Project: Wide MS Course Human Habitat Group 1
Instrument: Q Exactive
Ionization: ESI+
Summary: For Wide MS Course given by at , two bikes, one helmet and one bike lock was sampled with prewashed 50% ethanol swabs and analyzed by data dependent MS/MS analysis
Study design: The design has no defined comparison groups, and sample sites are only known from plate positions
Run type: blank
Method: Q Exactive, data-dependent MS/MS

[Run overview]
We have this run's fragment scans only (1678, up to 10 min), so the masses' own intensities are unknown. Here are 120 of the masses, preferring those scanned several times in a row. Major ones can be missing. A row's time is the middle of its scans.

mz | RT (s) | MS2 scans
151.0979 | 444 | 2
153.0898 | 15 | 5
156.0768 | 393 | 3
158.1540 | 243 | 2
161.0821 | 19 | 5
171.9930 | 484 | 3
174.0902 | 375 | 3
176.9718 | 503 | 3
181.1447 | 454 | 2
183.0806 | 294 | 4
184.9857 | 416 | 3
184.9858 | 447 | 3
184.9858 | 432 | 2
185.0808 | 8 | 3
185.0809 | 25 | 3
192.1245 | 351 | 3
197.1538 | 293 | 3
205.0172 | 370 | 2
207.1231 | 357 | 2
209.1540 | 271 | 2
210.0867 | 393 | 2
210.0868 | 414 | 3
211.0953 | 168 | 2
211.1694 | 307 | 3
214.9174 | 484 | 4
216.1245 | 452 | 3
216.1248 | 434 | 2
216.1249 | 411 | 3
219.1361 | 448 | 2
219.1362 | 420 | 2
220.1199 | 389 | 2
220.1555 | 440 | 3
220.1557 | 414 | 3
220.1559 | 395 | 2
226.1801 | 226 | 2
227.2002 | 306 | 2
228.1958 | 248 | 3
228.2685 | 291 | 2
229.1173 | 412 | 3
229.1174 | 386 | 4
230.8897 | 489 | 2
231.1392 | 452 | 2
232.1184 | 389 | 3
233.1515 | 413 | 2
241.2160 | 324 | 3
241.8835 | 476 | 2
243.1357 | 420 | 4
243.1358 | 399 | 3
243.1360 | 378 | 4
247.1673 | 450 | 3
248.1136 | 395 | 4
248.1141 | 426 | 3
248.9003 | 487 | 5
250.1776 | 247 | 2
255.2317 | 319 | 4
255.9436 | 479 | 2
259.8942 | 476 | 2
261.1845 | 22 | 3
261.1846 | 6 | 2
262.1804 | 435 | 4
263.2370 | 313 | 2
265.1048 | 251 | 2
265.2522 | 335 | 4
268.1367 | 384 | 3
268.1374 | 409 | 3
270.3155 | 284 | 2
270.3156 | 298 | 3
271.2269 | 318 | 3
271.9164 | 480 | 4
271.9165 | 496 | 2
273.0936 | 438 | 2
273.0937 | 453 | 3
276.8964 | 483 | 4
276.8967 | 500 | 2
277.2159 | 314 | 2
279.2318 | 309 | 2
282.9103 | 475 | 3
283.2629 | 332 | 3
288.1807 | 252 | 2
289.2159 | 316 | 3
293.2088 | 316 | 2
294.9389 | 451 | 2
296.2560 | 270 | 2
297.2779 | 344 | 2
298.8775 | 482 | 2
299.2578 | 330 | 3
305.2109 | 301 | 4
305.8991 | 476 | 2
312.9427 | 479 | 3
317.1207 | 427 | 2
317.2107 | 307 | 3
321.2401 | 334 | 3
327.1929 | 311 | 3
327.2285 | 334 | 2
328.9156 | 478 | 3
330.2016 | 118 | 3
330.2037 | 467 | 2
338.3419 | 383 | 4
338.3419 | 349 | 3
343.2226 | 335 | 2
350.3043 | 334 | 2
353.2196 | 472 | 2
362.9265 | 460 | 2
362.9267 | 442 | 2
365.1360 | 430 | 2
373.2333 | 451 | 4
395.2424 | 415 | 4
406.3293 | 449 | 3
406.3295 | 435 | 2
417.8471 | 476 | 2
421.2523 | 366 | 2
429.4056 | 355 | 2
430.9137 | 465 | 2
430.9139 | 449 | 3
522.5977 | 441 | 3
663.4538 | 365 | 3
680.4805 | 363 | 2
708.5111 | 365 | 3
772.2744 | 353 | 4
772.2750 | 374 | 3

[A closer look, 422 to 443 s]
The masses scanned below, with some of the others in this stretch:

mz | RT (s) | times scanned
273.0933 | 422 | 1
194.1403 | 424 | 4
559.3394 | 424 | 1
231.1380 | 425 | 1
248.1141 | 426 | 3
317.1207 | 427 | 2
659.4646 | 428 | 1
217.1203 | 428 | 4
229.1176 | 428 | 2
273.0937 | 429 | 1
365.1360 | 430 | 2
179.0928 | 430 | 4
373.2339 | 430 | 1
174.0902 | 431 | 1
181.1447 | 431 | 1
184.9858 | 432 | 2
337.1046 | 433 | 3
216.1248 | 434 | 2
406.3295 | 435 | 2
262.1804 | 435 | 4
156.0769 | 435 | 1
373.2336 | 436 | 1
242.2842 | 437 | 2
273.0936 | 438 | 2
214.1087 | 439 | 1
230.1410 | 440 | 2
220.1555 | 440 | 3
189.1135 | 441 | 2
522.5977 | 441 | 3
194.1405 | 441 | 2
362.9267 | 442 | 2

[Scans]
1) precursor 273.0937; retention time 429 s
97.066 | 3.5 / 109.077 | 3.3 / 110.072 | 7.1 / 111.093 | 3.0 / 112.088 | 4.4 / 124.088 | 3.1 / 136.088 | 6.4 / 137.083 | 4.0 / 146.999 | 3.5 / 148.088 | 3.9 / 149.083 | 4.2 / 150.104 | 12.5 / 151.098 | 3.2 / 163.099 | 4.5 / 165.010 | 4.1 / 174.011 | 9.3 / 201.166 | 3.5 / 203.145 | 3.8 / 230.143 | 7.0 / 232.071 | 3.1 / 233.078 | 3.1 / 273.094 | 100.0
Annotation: Unknown.

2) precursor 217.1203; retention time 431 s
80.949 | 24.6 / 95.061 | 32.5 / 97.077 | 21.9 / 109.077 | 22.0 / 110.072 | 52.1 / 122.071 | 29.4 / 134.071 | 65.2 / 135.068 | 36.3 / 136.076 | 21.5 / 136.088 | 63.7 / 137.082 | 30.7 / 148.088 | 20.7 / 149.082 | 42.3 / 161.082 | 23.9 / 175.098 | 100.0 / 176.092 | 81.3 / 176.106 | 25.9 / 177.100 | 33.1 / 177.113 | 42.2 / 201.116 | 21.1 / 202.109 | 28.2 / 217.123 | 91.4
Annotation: Fragments with one fitting formula: 137.082 C6H9N4+, 134.071 C7H8N3+, 122.071 C6H8N3+, 110.072 C5H8N3+, 95.061 C5H7N2+.

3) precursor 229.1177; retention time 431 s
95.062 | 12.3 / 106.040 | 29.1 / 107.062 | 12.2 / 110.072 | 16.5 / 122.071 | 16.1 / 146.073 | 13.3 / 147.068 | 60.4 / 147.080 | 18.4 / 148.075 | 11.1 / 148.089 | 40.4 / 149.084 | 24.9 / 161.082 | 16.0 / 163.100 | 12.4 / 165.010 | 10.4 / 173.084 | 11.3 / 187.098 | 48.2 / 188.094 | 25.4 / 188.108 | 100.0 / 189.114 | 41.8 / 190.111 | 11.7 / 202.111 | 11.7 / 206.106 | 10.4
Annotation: Fragments with one fitting formula: 161.082 C8H9N4+, 122.071 C6H8N3+, 110.072 C5H8N3+, 106.040 C5H4N3+.

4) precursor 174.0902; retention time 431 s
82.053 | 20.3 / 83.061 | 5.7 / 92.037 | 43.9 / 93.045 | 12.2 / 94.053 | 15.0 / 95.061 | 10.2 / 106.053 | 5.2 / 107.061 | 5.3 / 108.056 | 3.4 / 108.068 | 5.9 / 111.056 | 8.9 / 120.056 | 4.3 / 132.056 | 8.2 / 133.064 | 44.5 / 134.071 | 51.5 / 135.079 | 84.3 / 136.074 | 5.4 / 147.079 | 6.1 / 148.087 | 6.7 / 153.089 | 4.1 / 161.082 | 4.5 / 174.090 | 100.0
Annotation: Fragments with one fitting formula: 134.071 C7H8N3+, 132.056 C7H6N3+, 120.056 C6H6N3+, 107.061 C6H7N2+.

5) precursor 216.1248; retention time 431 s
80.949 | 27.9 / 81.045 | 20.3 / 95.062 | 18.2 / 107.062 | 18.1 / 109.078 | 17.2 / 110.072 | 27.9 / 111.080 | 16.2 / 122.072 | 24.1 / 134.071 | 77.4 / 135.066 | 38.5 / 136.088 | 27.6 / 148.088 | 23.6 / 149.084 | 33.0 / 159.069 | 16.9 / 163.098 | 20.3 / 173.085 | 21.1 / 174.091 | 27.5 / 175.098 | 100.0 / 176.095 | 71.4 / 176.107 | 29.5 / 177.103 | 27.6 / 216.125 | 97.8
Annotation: Best ion formula, uncertain: C11H14N5+. This spectrum alone may not be enough to confirm it.

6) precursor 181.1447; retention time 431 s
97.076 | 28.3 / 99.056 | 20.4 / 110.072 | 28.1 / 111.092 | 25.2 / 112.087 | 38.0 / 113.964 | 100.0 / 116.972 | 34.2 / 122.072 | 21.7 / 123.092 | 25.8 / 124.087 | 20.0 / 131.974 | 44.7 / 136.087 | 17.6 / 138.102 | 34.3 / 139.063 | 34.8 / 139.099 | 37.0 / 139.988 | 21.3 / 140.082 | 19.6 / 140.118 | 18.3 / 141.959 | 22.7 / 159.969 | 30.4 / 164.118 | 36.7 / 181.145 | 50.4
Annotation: Neutral losses: NH3 to 164.118, C3H6 to 139.099, C2H7N to 136.087, C3H9N to 122.072. Best ion formula, uncertain: C9H17N4+. This spectrum alone may not be enough to confirm it.

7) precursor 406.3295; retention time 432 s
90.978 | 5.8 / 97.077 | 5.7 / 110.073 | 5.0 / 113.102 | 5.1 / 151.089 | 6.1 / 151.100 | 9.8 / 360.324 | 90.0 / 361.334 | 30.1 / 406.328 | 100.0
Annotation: Best ion formula, uncertain: C23H45NNaO3+. This scan alone may not settle the call.
Chance of each structure for C23H45NO3 [M+Na]+:
  Serinolamide A, CCCCCCCCCCCCCC=CCCC(=O)N(C)C(CO)COC (0.20)
  something else (0.80)

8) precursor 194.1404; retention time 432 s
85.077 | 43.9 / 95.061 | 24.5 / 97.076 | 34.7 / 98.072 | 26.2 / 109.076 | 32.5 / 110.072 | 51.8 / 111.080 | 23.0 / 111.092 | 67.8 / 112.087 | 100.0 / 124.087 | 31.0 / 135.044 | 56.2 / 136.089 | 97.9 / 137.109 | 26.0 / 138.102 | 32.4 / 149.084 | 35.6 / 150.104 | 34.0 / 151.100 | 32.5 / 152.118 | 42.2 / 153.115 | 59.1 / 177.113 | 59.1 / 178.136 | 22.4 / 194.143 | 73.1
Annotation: Neutral losses: C2H7N to 149.084. Fragments with one fitting formula: 112.087 C5H10N3+, 111.092 C6H11N2+, 110.072 C5H8N3+, 97.076 C5H9N2+, 85.077 C4H9N2+.

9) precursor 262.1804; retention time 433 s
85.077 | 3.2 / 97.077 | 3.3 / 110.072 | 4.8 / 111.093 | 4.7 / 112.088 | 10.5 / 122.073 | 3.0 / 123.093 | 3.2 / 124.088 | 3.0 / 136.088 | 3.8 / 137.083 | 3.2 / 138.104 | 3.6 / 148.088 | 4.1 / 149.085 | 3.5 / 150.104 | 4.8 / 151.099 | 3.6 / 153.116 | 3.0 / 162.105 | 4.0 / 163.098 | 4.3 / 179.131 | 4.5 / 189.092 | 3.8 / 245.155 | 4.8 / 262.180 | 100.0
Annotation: Neutral losses: NH3 to 245.155. Best ion formula, uncertain: C16H24NO2+.

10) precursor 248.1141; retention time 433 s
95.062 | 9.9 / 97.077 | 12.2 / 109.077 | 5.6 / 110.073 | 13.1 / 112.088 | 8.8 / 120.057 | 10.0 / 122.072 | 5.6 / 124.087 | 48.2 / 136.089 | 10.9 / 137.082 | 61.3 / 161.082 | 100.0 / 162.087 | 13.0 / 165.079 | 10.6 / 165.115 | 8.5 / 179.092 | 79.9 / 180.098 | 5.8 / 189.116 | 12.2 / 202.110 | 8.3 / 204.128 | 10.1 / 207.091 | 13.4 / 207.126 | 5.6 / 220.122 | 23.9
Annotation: Fragments with one fitting formula: 137.082 C6H9N4+, 124.087 C6H10N3+.

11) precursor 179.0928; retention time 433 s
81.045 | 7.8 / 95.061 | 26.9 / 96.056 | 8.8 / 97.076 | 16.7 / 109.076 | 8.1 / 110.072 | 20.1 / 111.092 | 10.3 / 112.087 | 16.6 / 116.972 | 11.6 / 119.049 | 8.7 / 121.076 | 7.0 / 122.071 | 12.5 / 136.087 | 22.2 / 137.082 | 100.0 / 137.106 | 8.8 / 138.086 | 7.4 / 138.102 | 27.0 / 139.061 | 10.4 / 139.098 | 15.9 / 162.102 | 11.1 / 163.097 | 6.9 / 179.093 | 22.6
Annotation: Neutral losses: C2H2O to 137.082, HNCO to 136.087. Ion C8H11N4O+, likely [M+H]+ of C8H10N4O; structure open.

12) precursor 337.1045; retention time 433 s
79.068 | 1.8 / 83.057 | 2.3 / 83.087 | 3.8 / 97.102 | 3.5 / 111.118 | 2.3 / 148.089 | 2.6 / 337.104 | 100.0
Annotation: Ion C18H18NaO5+, likely [M+Na]+ of C18H18O5; structure open. This scan alone may not settle the call.

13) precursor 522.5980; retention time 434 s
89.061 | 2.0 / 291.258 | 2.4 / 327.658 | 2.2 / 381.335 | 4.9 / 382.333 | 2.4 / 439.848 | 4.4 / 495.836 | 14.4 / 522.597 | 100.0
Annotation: Likely inorganic or metal-containing ion. This scan alone may not settle the call.

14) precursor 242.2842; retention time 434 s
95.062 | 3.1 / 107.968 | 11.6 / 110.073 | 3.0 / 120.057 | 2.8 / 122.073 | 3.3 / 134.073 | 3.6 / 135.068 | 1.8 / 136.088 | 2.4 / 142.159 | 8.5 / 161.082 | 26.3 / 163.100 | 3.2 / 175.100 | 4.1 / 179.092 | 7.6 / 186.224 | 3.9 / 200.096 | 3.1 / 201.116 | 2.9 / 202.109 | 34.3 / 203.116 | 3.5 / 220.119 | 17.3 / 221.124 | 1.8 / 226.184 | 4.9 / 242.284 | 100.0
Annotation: Best ion formula, uncertain: C16H36N+.

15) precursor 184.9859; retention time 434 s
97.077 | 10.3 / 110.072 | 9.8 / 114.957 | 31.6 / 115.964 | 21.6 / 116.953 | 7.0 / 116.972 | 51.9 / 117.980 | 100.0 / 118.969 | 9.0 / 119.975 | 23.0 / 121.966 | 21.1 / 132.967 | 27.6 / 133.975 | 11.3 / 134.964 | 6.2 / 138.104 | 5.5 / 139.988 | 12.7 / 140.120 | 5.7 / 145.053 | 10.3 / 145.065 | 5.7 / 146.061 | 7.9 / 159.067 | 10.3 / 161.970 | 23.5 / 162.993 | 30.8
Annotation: Likely inorganic or metal-containing ion.

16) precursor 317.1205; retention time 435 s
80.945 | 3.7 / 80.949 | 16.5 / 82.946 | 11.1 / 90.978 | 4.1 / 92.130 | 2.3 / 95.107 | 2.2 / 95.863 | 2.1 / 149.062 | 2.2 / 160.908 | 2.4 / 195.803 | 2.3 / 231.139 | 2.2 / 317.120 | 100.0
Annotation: Best ion formula, uncertain: C18H19O5+. The selected precursor is its M+2 isotope peak.

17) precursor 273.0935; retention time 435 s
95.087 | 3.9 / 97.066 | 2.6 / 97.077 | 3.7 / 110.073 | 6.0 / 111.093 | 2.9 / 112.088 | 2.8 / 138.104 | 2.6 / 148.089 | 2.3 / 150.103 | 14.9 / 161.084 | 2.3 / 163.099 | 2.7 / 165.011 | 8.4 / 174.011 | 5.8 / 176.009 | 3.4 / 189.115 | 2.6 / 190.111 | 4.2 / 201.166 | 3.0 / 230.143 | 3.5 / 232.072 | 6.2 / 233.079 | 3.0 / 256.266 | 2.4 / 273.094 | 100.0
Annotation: Unassigned.

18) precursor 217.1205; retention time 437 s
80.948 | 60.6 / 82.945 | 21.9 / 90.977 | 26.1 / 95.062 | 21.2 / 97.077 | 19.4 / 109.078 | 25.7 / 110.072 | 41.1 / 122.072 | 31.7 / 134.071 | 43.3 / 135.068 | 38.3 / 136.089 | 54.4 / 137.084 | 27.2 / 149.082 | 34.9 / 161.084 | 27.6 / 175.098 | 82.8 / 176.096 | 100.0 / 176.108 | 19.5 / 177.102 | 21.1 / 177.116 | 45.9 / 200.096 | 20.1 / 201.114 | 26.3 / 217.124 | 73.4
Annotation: Neutral losses: NH3 to 200.096. Fragments with one fitting formula: 134.071 C7H8N3+, 122.072 C6H8N3+, 110.072 C5H8N3+.

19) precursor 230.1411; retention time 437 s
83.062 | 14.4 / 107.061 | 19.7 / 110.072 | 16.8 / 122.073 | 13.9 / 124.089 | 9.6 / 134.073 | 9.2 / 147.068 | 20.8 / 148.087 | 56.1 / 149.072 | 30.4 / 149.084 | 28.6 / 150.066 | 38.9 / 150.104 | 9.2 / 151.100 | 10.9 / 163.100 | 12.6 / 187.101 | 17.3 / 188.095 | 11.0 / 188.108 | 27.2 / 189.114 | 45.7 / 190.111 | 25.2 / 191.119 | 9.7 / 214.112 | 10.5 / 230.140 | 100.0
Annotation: Neutral losses: C3H6 to 188.095. Fragments with one fitting formula: 110.072 C5H8N3+, 107.061 C6H7N2+.

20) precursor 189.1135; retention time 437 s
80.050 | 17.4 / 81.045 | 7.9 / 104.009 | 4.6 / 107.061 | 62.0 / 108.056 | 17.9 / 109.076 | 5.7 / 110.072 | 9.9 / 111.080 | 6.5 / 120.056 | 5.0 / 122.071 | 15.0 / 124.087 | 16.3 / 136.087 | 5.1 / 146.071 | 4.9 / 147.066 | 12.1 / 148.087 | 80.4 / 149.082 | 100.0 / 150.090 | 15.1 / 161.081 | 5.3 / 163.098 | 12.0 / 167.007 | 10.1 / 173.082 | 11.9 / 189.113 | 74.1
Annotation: Neutral losses: C3H6 to 147.066. Best ion formula, uncertain: C10H13N4+.

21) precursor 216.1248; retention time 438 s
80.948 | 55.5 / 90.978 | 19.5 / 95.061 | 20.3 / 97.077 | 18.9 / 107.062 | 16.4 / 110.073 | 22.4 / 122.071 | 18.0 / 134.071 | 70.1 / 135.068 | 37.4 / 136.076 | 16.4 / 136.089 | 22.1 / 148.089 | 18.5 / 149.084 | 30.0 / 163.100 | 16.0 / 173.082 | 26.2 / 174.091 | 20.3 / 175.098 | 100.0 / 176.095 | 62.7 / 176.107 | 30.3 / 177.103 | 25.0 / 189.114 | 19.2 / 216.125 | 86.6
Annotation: Neutral losses: HCN to 189.114. Best ion formula, uncertain: C11H14N5+. This spectrum alone may not be enough to confirm it.

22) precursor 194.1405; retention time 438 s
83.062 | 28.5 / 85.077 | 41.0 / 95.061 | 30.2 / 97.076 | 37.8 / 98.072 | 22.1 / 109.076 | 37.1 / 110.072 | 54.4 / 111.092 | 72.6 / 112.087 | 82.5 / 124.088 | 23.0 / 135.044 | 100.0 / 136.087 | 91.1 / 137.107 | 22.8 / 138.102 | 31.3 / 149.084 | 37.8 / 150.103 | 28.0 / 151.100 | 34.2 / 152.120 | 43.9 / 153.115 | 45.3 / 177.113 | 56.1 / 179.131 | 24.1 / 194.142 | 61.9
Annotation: Neutral losses: C2H7N to 149.084. Ion formula C9H16N5+; adduct and structure open.

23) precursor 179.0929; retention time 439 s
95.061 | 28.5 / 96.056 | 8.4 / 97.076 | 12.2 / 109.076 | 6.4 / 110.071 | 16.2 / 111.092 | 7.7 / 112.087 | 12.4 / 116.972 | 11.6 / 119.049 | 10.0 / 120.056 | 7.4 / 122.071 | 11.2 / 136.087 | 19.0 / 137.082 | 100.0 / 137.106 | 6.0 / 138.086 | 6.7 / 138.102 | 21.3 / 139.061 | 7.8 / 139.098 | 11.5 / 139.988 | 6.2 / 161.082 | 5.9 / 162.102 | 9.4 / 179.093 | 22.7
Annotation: Neutral losses: C2H2O to 137.082, HNCO to 136.087. Ion C8H11N4O+, likely [M+H]+ of C8H10N4O; structure open.

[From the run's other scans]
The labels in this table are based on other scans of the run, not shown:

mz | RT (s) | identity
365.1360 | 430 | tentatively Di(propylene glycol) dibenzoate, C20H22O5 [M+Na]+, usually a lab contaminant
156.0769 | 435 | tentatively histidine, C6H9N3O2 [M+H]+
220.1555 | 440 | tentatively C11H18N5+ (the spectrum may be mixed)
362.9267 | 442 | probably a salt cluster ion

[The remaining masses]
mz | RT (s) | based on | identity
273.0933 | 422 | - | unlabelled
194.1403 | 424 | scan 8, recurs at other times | unlabelled (perhaps background, or a peak's tail)
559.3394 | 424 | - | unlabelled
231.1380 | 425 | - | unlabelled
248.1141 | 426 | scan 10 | unlabelled
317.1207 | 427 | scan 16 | perhaps an isotope peak of C18H19O5+
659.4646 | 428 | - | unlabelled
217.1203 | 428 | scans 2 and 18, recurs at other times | unlabelled (perhaps background, or a peak's tail)
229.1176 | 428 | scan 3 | unlabelled
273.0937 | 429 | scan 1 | unlabelled
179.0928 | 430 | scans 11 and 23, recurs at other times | probably C8H10N4O [M+H]+ (perhaps background, or a peak's tail)
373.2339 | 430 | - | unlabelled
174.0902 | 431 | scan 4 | unlabelled
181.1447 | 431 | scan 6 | tentatively C9H17N4+
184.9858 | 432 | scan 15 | probably an inorganic or metal-containing ion
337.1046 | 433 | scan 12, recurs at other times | probably C18H18O5 [M+Na]+ (perhaps background, or a peak's tail)
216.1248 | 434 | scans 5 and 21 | tentatively C11H14N5+
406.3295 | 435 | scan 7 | tentatively C23H45NNaO3+
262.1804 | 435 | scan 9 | tentatively C16H24NO2+
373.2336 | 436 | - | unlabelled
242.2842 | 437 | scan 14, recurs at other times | tentatively C16H36N+ (perhaps background, or a peak's tail)
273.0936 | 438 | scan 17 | unlabelled
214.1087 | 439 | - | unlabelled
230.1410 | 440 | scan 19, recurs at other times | unlabelled (perhaps background, or a peak's tail)
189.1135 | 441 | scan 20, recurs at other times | tentatively C10H13N4+ (perhaps background, or a peak's tail)
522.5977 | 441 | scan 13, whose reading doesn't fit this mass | unlabelled
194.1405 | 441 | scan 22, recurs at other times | probably C9H16N5+ (perhaps background, or a peak's tail)